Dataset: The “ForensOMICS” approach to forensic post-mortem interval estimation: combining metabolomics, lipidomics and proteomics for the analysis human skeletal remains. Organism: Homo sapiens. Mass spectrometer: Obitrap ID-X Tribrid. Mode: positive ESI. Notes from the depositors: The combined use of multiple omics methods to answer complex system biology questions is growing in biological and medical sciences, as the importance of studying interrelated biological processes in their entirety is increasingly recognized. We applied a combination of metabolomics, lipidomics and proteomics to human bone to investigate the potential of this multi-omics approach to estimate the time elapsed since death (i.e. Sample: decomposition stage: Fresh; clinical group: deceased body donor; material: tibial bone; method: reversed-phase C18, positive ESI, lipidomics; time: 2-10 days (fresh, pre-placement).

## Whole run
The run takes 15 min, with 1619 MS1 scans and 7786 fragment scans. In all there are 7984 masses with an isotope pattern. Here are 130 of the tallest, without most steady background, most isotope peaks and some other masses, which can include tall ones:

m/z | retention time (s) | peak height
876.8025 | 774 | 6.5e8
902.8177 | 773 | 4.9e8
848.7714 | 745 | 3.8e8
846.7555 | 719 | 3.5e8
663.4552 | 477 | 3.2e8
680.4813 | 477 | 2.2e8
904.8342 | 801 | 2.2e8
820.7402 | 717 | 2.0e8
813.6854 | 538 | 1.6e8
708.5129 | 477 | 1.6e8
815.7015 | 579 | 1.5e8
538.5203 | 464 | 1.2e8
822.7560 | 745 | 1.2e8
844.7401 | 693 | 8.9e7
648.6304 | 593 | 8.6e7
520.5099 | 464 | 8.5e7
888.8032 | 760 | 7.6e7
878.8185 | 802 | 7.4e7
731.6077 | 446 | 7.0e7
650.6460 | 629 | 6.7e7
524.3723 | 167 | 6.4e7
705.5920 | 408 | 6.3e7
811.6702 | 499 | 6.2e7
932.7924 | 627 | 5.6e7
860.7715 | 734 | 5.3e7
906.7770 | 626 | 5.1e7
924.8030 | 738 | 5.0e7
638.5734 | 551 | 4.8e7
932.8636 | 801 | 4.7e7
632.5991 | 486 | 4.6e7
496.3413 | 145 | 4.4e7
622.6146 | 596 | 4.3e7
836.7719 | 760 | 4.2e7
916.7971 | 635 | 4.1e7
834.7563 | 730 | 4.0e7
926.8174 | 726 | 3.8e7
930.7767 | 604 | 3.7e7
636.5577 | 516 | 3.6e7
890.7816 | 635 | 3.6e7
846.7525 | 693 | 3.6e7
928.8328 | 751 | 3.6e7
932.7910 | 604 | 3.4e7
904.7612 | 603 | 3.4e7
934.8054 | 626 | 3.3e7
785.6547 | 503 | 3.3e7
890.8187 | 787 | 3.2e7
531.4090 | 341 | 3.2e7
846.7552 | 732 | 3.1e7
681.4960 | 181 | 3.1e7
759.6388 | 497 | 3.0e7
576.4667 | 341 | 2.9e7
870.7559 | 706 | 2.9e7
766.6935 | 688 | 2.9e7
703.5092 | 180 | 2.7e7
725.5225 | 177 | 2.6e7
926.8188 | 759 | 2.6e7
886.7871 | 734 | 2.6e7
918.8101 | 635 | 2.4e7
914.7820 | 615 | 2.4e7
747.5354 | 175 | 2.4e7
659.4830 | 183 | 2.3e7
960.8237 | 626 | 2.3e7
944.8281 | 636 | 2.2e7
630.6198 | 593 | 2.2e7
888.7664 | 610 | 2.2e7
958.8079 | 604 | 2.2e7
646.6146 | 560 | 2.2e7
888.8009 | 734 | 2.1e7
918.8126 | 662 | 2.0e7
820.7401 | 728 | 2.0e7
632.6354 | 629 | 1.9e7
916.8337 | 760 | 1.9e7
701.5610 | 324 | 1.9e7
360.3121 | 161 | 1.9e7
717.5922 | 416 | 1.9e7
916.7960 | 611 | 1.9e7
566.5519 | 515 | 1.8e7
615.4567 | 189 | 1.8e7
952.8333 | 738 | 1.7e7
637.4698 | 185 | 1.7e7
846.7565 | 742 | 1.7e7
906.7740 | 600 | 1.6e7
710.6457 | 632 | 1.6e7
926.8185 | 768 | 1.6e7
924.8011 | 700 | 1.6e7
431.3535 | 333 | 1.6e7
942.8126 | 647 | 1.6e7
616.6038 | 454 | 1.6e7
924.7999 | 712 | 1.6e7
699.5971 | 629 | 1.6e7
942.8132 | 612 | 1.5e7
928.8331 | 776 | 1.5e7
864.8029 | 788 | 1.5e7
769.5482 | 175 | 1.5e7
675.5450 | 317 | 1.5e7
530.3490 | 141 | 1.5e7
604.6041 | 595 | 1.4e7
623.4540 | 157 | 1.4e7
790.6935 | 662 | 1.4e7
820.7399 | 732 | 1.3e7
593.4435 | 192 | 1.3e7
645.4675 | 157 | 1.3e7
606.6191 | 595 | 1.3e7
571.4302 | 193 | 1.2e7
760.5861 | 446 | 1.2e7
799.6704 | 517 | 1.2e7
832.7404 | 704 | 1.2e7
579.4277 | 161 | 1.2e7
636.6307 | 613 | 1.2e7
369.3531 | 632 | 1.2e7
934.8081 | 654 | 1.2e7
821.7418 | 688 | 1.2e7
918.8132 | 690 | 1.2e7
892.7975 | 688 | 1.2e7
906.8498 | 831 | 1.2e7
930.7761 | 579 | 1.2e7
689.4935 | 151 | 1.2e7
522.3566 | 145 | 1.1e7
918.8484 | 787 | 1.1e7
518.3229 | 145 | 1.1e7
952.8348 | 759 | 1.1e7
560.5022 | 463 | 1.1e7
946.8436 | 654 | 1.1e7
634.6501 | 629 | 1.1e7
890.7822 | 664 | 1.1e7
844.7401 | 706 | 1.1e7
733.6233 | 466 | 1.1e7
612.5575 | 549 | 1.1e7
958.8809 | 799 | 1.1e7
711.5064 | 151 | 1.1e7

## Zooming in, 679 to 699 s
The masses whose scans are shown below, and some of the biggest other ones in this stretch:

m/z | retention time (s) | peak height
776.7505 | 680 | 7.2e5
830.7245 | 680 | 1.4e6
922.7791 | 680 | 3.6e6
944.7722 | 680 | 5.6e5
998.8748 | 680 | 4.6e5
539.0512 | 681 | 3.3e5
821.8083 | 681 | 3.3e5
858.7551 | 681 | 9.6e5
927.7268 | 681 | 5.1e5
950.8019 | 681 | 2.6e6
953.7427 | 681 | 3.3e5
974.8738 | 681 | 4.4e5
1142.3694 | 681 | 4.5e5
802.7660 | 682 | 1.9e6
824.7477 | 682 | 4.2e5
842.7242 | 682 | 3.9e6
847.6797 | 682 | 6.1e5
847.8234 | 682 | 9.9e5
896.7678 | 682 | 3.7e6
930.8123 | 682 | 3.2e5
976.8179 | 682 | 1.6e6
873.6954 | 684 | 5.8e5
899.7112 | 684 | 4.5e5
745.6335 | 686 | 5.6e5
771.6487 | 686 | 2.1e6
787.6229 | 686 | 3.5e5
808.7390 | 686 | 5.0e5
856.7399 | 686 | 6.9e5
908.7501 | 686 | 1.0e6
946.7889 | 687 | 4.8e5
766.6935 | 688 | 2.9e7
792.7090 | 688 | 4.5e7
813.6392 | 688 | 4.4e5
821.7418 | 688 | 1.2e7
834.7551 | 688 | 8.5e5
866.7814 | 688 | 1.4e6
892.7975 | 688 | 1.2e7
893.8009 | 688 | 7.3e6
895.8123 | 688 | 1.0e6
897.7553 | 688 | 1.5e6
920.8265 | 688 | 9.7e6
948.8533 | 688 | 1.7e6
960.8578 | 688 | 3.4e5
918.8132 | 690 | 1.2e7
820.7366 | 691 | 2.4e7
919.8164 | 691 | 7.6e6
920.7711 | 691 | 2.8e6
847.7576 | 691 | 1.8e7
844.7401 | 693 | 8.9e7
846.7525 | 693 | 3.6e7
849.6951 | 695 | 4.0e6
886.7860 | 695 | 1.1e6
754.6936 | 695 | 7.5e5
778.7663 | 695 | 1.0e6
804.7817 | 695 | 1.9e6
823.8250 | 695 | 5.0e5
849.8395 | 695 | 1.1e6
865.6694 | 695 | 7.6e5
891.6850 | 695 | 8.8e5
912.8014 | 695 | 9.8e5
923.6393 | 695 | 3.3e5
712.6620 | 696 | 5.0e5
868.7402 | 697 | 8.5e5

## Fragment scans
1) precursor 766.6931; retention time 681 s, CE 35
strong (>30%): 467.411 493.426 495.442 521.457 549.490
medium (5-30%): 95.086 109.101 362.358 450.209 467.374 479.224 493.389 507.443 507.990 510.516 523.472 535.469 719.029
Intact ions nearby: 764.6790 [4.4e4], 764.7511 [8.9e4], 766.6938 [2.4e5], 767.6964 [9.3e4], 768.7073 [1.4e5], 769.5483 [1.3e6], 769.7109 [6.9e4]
[M+NH4]+ of TG 44:1, C47H88O6 (rule-based lipid annotation).
Annotated peaks:
- 95.086: C7H11+
- 109.101: C8H13+
- 467.374: C28H51O5+
- 467.411: C29H55O4+
- 493.426: C31H57O4+
- 495.442: C31H59O4+
- 507.443: C32H59O4+
- 521.457: C33H61O4+
- 523.472: C33H63O4+
- 549.490: C35H65O4+

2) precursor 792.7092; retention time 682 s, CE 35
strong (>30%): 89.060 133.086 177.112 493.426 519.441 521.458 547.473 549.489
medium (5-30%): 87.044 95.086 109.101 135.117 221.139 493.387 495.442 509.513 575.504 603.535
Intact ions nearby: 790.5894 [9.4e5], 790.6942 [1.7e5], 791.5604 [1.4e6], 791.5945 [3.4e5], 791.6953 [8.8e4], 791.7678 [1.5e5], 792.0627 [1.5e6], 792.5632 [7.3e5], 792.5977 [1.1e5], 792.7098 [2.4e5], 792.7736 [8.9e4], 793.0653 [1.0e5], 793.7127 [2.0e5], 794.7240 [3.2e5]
Best ion formula, uncertain: C49H94NO6+.
Annotated peaks:
- 87.044: C4H7O2+
- 95.086: C7H11+
- 109.101: C8H13+
- 135.117: C10H15+
- 493.387: C30H53O5+
- 493.426: C31H57O4+
- 495.442: C31H59O4+
- 519.441: C33H59O4+
- 521.458: C33H61O4+
- 547.473: C35H63O4+
- 549.489: C35H65O4+
- 575.504: C37H67O4+
- 603.535: C39H71O4+

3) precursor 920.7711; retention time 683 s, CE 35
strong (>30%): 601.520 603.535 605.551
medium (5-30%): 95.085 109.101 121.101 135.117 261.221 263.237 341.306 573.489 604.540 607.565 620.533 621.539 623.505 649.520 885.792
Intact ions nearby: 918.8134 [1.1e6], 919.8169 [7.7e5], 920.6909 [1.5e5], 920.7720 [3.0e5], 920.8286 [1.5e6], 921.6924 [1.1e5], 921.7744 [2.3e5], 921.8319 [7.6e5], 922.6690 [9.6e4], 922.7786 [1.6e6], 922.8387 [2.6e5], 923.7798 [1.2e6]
Best ion formula, uncertain: C59H102NO6+.
Annotated peaks:
- 95.085: C7H11+
- 109.101: C8H13+
- 121.101: C9H13+
- 135.117: C10H15+
- 261.221: C18H29O+
- 263.237: C18H31O+
- 341.306: C21H41O3+
- 573.489: C37H65O4+
- 601.520: C39H69O4+
- 603.535: C39H71O4+
- 605.551: C39H73O4+
- 607.565: C39H75O4+
- 623.505: C41H67O4+
- 649.520: C43H69O4+

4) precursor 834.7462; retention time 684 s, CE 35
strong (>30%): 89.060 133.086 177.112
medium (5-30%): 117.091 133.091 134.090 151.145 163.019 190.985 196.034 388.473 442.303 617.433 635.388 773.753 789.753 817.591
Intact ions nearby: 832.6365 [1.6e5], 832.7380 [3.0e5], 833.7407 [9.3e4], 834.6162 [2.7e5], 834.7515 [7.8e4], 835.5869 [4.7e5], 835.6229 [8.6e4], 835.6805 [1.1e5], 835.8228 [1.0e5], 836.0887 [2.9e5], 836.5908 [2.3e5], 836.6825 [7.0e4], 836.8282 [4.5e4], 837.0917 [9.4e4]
Best ion formula, uncertain: C52H98NO6+. The spectrum may be mixed.

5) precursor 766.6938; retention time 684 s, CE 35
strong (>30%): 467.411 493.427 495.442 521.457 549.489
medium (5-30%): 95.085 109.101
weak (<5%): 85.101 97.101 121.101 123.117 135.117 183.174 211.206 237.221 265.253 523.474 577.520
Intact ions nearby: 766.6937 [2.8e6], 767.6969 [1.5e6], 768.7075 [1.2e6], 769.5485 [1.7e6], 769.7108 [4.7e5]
[M+NH4]+ of TG 44:1, C47H88O6 (rule-based lipid annotation).
Annotated peaks:
- 95.085: C7H11+
- 97.101: C7H13+
- 109.101: C8H13+
- 121.101: C9H13+
- 467.411: C29H55O4+
- 493.427: C31H57O4+
- 495.442: C31H59O4+
- 521.457: C33H61O4+
- 549.489: C35H65O4+
- 577.520: C37H69O4+

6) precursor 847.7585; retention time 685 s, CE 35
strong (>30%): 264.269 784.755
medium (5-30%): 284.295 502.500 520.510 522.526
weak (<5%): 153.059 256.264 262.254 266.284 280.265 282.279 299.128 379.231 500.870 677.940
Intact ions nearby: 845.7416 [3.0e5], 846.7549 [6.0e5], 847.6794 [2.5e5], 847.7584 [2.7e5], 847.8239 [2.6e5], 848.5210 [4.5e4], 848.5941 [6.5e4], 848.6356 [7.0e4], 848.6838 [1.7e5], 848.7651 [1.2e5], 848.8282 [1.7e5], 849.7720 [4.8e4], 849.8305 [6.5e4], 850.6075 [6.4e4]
Best ion formula, uncertain: C53H100NO6+. The selected precursor is its M+1 isotope peak. The spectrum may be mixed.

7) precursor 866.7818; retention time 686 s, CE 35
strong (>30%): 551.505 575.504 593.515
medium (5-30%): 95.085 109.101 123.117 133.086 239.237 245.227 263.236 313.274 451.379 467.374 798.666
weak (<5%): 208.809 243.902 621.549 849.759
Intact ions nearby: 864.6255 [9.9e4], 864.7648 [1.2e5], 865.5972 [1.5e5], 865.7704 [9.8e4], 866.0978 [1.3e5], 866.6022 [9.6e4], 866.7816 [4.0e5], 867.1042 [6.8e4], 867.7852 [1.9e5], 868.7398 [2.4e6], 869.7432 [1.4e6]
Best ion formula, uncertain: C53H104NO7+.
Annotated peaks:
- 95.085: C7H11+
- 109.101: C8H13+
- 123.117: C9H15+
- 239.237: C16H31O+
- 245.227: C18H29+
- 263.236: C18H31O+
- 313.274: C19H37O3+
- 451.379: C28H51O4+
- 467.374: C28H51O5+
- 551.505: C35H67O4+
- 593.515: C37H69O5+

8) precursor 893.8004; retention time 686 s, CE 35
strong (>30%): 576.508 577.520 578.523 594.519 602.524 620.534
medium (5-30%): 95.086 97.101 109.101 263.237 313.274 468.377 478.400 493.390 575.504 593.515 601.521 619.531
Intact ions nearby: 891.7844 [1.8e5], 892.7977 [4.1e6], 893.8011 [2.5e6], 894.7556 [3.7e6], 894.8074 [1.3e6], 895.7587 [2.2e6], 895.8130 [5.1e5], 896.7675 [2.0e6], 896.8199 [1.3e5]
Ion formula C55H106NO7+; adduct and structure open. The selected precursor is its M+1 isotope peak.

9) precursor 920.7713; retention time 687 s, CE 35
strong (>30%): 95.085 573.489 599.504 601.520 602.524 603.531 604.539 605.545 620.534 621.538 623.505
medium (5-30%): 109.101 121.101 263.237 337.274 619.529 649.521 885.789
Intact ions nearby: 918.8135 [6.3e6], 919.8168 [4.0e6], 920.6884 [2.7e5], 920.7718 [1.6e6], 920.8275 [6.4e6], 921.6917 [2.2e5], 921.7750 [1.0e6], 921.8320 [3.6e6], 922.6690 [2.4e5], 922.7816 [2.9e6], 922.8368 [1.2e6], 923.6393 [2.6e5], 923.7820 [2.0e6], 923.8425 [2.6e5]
Best ion formula, uncertain: C59H102NO6+.
Annotated peaks:
- 95.085: C7H11+
- 109.101: C8H13+
- 121.101: C9H13+
- 263.237: C18H31O+
- 337.274: C21H37O3+
- 573.489: C37H65O4+
- 599.504: C39H67O4+
- 601.520: C39H69O4+
- 619.529: C39H71O5+
- 623.505: C41H67O4+
- 649.521: C43H69O4+

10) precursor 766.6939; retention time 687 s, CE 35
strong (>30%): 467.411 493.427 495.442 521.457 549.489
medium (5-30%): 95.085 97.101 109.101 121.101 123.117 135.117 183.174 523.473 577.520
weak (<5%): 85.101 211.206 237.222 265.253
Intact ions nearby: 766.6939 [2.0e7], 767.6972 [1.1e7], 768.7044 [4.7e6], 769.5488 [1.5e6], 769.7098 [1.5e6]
Lipid: TG 44:1 (C47H88O6, [M+NH4]+).
Annotated peaks:
- 95.085: C7H11+
- 97.101: C7H13+
- 109.101: C8H13+
- 121.101: C9H13+
- 123.117: C9H15+
- 135.117: C10H15+
- 183.174: C12H23O+
- 237.222: C16H29O+
- 265.253: C18H33O+
- 467.411: C29H55O4+
- 493.427: C31H57O4+
- 495.442: C31H59O4+
- 521.457: C33H61O4+
- 523.473: C33H63O4+
- 549.489: C35H65O4+
- 577.520: C37H69O4+

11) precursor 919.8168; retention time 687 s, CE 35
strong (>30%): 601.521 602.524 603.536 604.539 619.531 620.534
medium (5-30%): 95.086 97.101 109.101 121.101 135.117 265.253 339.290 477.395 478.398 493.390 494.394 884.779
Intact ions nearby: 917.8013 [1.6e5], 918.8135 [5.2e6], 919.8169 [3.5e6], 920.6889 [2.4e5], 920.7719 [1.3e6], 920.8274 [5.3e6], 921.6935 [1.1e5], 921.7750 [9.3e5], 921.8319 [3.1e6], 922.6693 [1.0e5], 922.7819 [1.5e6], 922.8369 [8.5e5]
Best ion formula, uncertain: C57H108NO7+. The selected precursor is its M+1 isotope peak.

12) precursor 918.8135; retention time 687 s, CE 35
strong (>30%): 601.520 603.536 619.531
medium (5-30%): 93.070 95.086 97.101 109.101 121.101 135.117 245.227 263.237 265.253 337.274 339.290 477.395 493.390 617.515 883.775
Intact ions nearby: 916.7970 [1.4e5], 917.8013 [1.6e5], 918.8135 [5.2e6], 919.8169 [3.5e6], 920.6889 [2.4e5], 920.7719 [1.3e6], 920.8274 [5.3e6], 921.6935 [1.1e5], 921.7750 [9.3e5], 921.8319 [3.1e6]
Likely formula C57H104O7 ([M+NH4]+, ion C57H108NO7+). Class: Glycerolipids.
Annotated peaks:
- 93.070: C7H9+
- 95.086: C7H11+
- 97.101: C7H13+
- 109.101: C8H13+
- 121.101: C9H13+
- 135.117: C10H15+
- 245.227: C18H29+
- 263.237: C18H31O+
- 265.253: C18H33O+
- 337.274: C21H37O3+
- 339.290: C21H39O3+
- 477.395: C30H53O4+
- 493.390: C30H53O5+
- 601.520: C39H69O4+
- 603.536: C39H71O4+
- 617.515: C39H69O5+
- 619.531: C39H71O5+
- 883.775: C57H103O6+ loss of H2O + NH3

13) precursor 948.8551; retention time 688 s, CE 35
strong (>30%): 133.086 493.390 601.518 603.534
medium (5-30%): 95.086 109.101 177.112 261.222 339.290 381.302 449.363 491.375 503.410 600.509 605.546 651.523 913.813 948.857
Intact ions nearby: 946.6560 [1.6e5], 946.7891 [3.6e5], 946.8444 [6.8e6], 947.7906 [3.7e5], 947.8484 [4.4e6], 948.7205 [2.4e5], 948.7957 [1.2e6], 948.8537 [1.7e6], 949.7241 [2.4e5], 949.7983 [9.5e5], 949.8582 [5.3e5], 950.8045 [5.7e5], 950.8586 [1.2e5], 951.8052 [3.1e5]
Best ion formula, uncertain: C59H114NO7+.
Annotated peaks:
- 95.086: C7H11+
- 109.101: C8H13+
- 261.222: C18H29O+
- 339.290: C21H39O3+
- 381.302: C26H39NO+•
- 449.363: C28H49O4+
- 491.375: C30H51O5+
- 493.390: C30H53O5+
- 503.410: C32H55O4+
- 603.534: C39H71O4+
- 948.857: precursor

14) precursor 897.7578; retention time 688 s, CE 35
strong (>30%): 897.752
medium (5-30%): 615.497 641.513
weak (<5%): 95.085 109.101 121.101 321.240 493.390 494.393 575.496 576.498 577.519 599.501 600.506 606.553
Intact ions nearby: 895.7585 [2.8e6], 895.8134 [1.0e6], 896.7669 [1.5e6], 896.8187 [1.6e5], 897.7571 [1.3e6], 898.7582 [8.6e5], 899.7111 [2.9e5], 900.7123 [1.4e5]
Best ion formula, uncertain: C55H102NaO7+.
Annotated peaks:
- 95.085: C7H11+
- 109.101: C8H13+
- 121.101: C9H13+
- 321.240: C18H34NaO3+
- 493.390: C30H53O5+
- 599.501: C37H68NaO4+
- 641.513: C39H70NaO5+
- 897.752: precursor

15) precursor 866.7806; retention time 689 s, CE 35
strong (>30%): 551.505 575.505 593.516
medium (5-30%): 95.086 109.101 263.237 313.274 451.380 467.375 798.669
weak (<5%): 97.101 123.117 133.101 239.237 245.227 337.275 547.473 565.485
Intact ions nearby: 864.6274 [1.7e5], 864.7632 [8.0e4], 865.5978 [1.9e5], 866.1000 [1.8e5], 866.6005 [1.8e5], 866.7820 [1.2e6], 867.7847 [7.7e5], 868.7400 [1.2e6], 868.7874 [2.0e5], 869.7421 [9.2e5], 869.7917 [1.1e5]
Best ion formula, uncertain: C53H104NO7+.
Annotated peaks:
- 95.086: C7H11+
- 109.101: C8H13+
- 123.117: C9H15+
- 245.227: C18H29+
- 263.237: C18H31O+
- 313.274: C19H37O3+
- 451.380: C28H51O4+
- 467.375: C28H51O5+
- 551.505: C35H67O4+
- 593.516: C37H69O5+

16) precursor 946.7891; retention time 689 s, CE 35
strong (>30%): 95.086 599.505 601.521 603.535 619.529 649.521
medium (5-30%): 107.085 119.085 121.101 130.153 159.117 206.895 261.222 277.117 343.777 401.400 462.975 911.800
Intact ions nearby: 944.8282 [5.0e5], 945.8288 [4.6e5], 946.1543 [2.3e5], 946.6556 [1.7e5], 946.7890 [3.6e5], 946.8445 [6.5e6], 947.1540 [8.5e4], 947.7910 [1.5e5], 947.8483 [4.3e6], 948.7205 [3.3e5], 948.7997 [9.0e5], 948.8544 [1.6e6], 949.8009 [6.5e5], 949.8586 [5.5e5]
Likely formula C61H100O6 ([M+NH4]+, ion C61H104NO6+). Class: Glycerolipids.
Annotated peaks:
- 95.086: C7H11+
- 107.085: C8H11+
- 119.085: C9H11+
- 121.101: C9H13+
- 159.117: C12H15+
- 261.222: C18H29O+
- 401.400: C25H53O3+
- 599.505: C39H67O4+
- 601.521: C39H69O4+
- 603.535: C39H71O4+
- 619.529: C39H71O5+
- 649.521: C43H69O4+

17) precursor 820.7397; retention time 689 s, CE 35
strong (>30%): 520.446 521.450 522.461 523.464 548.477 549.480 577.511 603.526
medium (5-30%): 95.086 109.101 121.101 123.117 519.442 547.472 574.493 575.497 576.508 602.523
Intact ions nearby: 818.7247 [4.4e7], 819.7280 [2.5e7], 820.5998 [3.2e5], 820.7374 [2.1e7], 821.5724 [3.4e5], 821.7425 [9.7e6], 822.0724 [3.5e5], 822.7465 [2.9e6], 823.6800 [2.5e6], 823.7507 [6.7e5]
Ion formula C51H98NO6+; adduct and structure open. This scan alone may not settle the call.

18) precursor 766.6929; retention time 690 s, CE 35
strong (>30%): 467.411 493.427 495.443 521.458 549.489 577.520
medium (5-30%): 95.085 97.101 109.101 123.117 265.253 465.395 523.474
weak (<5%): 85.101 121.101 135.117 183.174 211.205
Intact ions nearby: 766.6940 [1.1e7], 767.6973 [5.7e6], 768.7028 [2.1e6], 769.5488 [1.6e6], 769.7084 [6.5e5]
triacylglycerol; TG 44:1; C47H88O6; [M+NH4]+. Only the total of carbons and double bonds is known.
Annotated peaks:
- 85.101: C6H13+
- 95.085: C7H11+
- 97.101: C7H13+
- 109.101: C8H13+
- 121.101: C9H13+
- 123.117: C9H15+
- 135.117: C10H15+
- 211.205: C14H27O+
- 265.253: C18H33O+
- 465.395: C29H53O4+
- 467.411: C29H55O4+
- 493.427: C31H57O4+
- 495.443: C31H59O4+
- 521.458: C33H61O4+
- 523.474: C33H63O4+
- 549.489: C35H65O4+
- 577.520: C37H69O4+

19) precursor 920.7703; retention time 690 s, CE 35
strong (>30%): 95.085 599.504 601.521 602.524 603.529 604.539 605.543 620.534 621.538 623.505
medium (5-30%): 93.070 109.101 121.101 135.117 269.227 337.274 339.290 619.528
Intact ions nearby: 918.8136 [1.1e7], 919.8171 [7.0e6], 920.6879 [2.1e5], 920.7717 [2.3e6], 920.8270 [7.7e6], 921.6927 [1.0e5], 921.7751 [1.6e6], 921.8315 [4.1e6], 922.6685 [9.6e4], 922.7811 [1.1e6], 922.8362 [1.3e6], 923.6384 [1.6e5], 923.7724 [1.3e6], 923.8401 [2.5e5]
Best ion formula, uncertain: C59H102NO6+.
Annotated peaks:
- 93.070: C7H9+
- 95.085: C7H11+
- 109.101: C8H13+
- 121.101: C9H13+
- 135.117: C10H15+
- 269.227: C20H29+
- 337.274: C21H37O3+
- 339.290: C21H39O3+
- 599.504: C39H67O4+
- 601.521: C39H69O4+
- 619.528: C39H71O5+
- 623.505: C41H67O4+

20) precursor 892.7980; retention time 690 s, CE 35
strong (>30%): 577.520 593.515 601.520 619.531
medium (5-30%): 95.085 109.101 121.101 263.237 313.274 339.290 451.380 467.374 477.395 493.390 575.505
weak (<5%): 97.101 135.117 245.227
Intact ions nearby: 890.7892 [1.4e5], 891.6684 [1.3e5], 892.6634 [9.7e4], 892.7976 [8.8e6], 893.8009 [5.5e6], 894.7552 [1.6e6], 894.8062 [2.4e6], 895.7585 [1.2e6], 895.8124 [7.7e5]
Likely formula C55H102O7 ([M+NH4]+, ion C55H106NO7+).
Annotated peaks:
- 95.085: C7H11+
- 97.101: C7H13+
- 109.101: C8H13+
- 121.101: C9H13+
- 135.117: C10H15+
- 245.227: C18H29+
- 263.237: C18H31O+
- 313.274: C19H37O3+
- 339.290: C21H39O3+
- 451.380: C28H51O4+
- 467.374: C28H51O5+
- 477.395: C30H53O4+
- 493.390: C30H53O5+
- 575.505: C37H67O4+
- 577.520: C37H69O4+
- 593.515: C37H69O5+
- 619.531: C39H71O5+

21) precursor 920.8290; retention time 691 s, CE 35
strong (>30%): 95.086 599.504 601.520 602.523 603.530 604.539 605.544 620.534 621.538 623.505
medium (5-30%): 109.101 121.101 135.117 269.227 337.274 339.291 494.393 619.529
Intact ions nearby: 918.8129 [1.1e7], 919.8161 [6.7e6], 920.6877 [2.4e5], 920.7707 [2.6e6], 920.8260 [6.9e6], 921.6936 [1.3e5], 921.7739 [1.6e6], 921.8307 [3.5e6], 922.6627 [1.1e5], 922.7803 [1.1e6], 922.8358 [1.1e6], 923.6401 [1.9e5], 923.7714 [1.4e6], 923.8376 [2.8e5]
Ion formula C57H110NO7+; adduct and structure open. This scan alone may not settle the call.

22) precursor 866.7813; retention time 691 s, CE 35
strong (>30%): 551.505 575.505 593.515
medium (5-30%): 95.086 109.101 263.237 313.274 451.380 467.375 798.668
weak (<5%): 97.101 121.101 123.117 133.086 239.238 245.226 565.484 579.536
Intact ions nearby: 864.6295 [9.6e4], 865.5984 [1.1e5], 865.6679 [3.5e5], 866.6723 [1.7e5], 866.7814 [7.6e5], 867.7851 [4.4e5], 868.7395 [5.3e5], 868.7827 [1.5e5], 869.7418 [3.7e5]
Best ion formula, uncertain: C53H104NO7+.
Annotated peaks:
- 95.086: C7H11+
- 109.101: C8H13+
- 239.238: C16H31O+
- 245.226: C18H29+
- 263.237: C18H31O+
- 313.274: C19H37O3+
- 451.380: C28H51O4+
- 467.375: C28H51O5+
- 551.505: C35H67O4+
- 565.484: C35H65O5+
- 593.515: C37H69O5+

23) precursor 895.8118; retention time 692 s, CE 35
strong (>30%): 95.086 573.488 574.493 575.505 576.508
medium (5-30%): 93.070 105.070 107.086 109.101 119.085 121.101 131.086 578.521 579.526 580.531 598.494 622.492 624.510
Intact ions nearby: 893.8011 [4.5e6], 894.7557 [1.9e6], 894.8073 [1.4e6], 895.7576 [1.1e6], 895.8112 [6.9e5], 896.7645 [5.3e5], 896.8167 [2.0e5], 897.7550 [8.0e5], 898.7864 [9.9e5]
Low-mass fragments fit 131.086 C10H11+, 121.101 C9H13+, 119.085 C9H11+, 109.101 C8H13+, 107.086 C8H11+, 105.070 C8H9+, 95.086 C7H11+, 93.070 C7H9+. No confident formula. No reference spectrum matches. The spectrum may be mixed.

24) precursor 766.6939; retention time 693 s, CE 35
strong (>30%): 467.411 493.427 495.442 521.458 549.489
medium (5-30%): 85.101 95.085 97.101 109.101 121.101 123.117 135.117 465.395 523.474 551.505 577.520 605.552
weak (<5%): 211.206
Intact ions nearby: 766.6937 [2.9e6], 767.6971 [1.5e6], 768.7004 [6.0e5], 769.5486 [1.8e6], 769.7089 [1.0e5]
[M+NH4]+ of TG 44:1, C47H88O6 (rule-based lipid annotation). Only the total of carbons and double bonds is known.
Annotated peaks:
- 85.101: C6H13+
- 95.085: C7H11+
- 97.101: C7H13+
- 109.101: C8H13+
- 121.101: C9H13+
- 123.117: C9H15+
- 135.117: C10H15+
- 211.206: C14H27O+
- 465.395: C29H53O4+
- 467.411: C29H55O4+
- 493.427: C31H57O4+
- 495.442: C31H59O4+
- 521.458: C33H61O4+
- 523.474: C33H63O4+
- 549.489: C35H65O4+
- 551.505: C35H67O4+
- 577.520: C37H69O4+
- 605.552: C39H73O4+

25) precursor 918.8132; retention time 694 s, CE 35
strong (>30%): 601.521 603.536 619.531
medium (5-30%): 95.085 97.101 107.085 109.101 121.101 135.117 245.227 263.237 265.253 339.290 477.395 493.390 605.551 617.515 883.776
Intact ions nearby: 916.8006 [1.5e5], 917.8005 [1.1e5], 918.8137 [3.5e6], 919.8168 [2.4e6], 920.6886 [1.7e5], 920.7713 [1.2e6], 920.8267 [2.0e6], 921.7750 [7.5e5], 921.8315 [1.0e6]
Likely formula C57H104O7 ([M+NH4]+, ion C57H108NO7+).
Annotated peaks:
- 95.085: C7H11+
- 97.101: C7H13+
- 107.085: C8H11+
- 109.101: C8H13+
- 121.101: C9H13+
- 135.117: C10H15+
- 245.227: C18H29+
- 263.237: C18H31O+
- 265.253: C18H33O+
- 339.290: C21H39O3+
- 477.395: C30H53O4+
- 493.390: C30H53O5+
- 601.521: C39H69O4+
- 603.536: C39H71O4+
- 605.551: C39H73O4+
- 617.515: C39H69O5+
- 619.531: C39H71O5+
- 883.776: C57H103O6+ loss of H2O + NH3

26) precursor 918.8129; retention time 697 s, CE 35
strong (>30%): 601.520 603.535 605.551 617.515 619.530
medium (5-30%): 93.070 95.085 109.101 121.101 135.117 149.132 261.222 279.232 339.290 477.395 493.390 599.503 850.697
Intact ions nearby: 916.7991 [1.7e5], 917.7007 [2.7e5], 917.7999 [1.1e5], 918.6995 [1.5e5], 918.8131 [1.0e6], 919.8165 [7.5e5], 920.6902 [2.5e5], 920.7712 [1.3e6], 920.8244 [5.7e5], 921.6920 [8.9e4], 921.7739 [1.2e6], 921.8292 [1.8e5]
Likely formula C57H104O7 ([M+NH4]+, ion C57H108NO7+).
Annotated peaks:
- 93.070: C7H9+
- 95.085: C7H11+
- 109.101: C8H13+
- 121.101: C9H13+
- 135.117: C10H15+
- 149.132: C11H17+
- 261.222: C18H29O+
- 279.232: C18H31O2+
- 339.290: C21H39O3+
- 477.395: C30H53O4+
- 493.390: C30H53O5+
- 601.520: C39H69O4+
- 603.535: C39H71O4+
- 605.551: C39H73O4+
- 617.515: C39H69O5+
- 619.530: C39H71O5+

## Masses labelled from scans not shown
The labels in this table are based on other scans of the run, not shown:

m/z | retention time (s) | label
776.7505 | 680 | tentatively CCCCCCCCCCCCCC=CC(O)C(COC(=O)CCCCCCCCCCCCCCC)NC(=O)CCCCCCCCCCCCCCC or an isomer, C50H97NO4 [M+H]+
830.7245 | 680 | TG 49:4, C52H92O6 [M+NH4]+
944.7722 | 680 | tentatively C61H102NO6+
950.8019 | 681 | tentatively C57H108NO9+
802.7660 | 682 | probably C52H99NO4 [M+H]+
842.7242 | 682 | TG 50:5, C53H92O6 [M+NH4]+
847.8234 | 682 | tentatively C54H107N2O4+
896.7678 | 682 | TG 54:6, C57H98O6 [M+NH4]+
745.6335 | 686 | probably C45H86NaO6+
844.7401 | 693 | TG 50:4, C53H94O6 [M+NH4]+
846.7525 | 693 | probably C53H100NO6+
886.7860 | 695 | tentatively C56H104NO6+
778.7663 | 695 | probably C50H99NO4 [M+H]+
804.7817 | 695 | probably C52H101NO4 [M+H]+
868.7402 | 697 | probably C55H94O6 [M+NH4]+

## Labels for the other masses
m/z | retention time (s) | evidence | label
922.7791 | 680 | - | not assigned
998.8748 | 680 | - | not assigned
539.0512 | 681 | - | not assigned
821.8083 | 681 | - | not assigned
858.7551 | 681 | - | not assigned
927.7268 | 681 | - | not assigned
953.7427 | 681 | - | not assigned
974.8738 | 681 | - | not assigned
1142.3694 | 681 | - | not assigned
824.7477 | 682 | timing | probably [M+Na]+ of the molecule that gives 802.7660 (C52H99NO4)
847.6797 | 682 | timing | probably [M+Na]+ of the molecule that gives 842.7242 (TG 50:5)
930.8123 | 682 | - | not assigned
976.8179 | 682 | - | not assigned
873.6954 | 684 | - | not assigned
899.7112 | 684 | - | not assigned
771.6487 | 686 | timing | probably [M+Na]+ of the molecule that gives 766.6935 (TG 44:1)
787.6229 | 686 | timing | probably [M+K]+ of the molecule that gives 766.6935 (TG 44:1)
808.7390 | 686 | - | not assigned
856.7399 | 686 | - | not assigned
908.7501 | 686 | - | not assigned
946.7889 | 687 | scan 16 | probably C61H100O6 [M+NH4]+
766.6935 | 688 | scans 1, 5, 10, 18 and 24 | TG 44:1, C47H88O6 [M+NH4]+
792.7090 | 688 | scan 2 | tentatively C49H94NO6+
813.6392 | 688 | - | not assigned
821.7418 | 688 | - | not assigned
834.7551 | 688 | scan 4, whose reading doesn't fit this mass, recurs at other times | not assigned (perhaps background, or a peak's tail)
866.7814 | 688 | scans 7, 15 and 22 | tentatively C53H104NO7+
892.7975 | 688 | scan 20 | probably C55H102O7 [M+NH4]+
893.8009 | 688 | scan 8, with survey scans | probably an isotope peak of 892.7975
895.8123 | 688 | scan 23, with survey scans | probably an isotope peak of 892.7975
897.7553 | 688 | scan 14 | tentatively C55H102NaO7+
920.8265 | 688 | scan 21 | probably C57H110NO7+
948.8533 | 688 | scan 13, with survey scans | probably an isotope peak of 946.8444, and not the ion that its scan alone suggests
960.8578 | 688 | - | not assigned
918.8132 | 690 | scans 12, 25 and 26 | probably C57H104O7 [M+NH4]+
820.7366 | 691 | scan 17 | probably C51H98NO6+
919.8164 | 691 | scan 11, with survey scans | probably an isotope peak of 918.8132
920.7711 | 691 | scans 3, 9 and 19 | tentatively C59H102NO6+
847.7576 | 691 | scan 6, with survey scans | probably an isotope peak of 846.7525
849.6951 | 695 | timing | probably [M+Na]+ of the molecule that gives 844.7401 (TG 50:4)
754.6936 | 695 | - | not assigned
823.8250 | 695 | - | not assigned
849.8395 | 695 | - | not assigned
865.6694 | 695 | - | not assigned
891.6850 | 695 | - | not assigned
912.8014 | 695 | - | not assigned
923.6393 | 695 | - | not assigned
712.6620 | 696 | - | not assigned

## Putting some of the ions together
- At 682 s, 2 masses probably come from one molecule, TG 50:5 (C53H92O6): 842.7242 [M+NH4]+ and 847.6797 [M+Na]+.
- At 682 s, 2 masses probably come from one molecule, C52H99NO4: 802.7660 [M+H]+ and 824.7477 [M+Na]+.
- At 688 s, 3 masses probably come from one molecule, TG 44:1 (C47H88O6): 766.6935 [M+NH4]+, 771.6487 [M+Na]+ and 787.6229 [M+K]+.
- At 693 s, 2 masses probably come from one molecule, TG 50:4 (C53H94O6): 844.7401 [M+NH4]+ and 849.6951 [M+Na]+.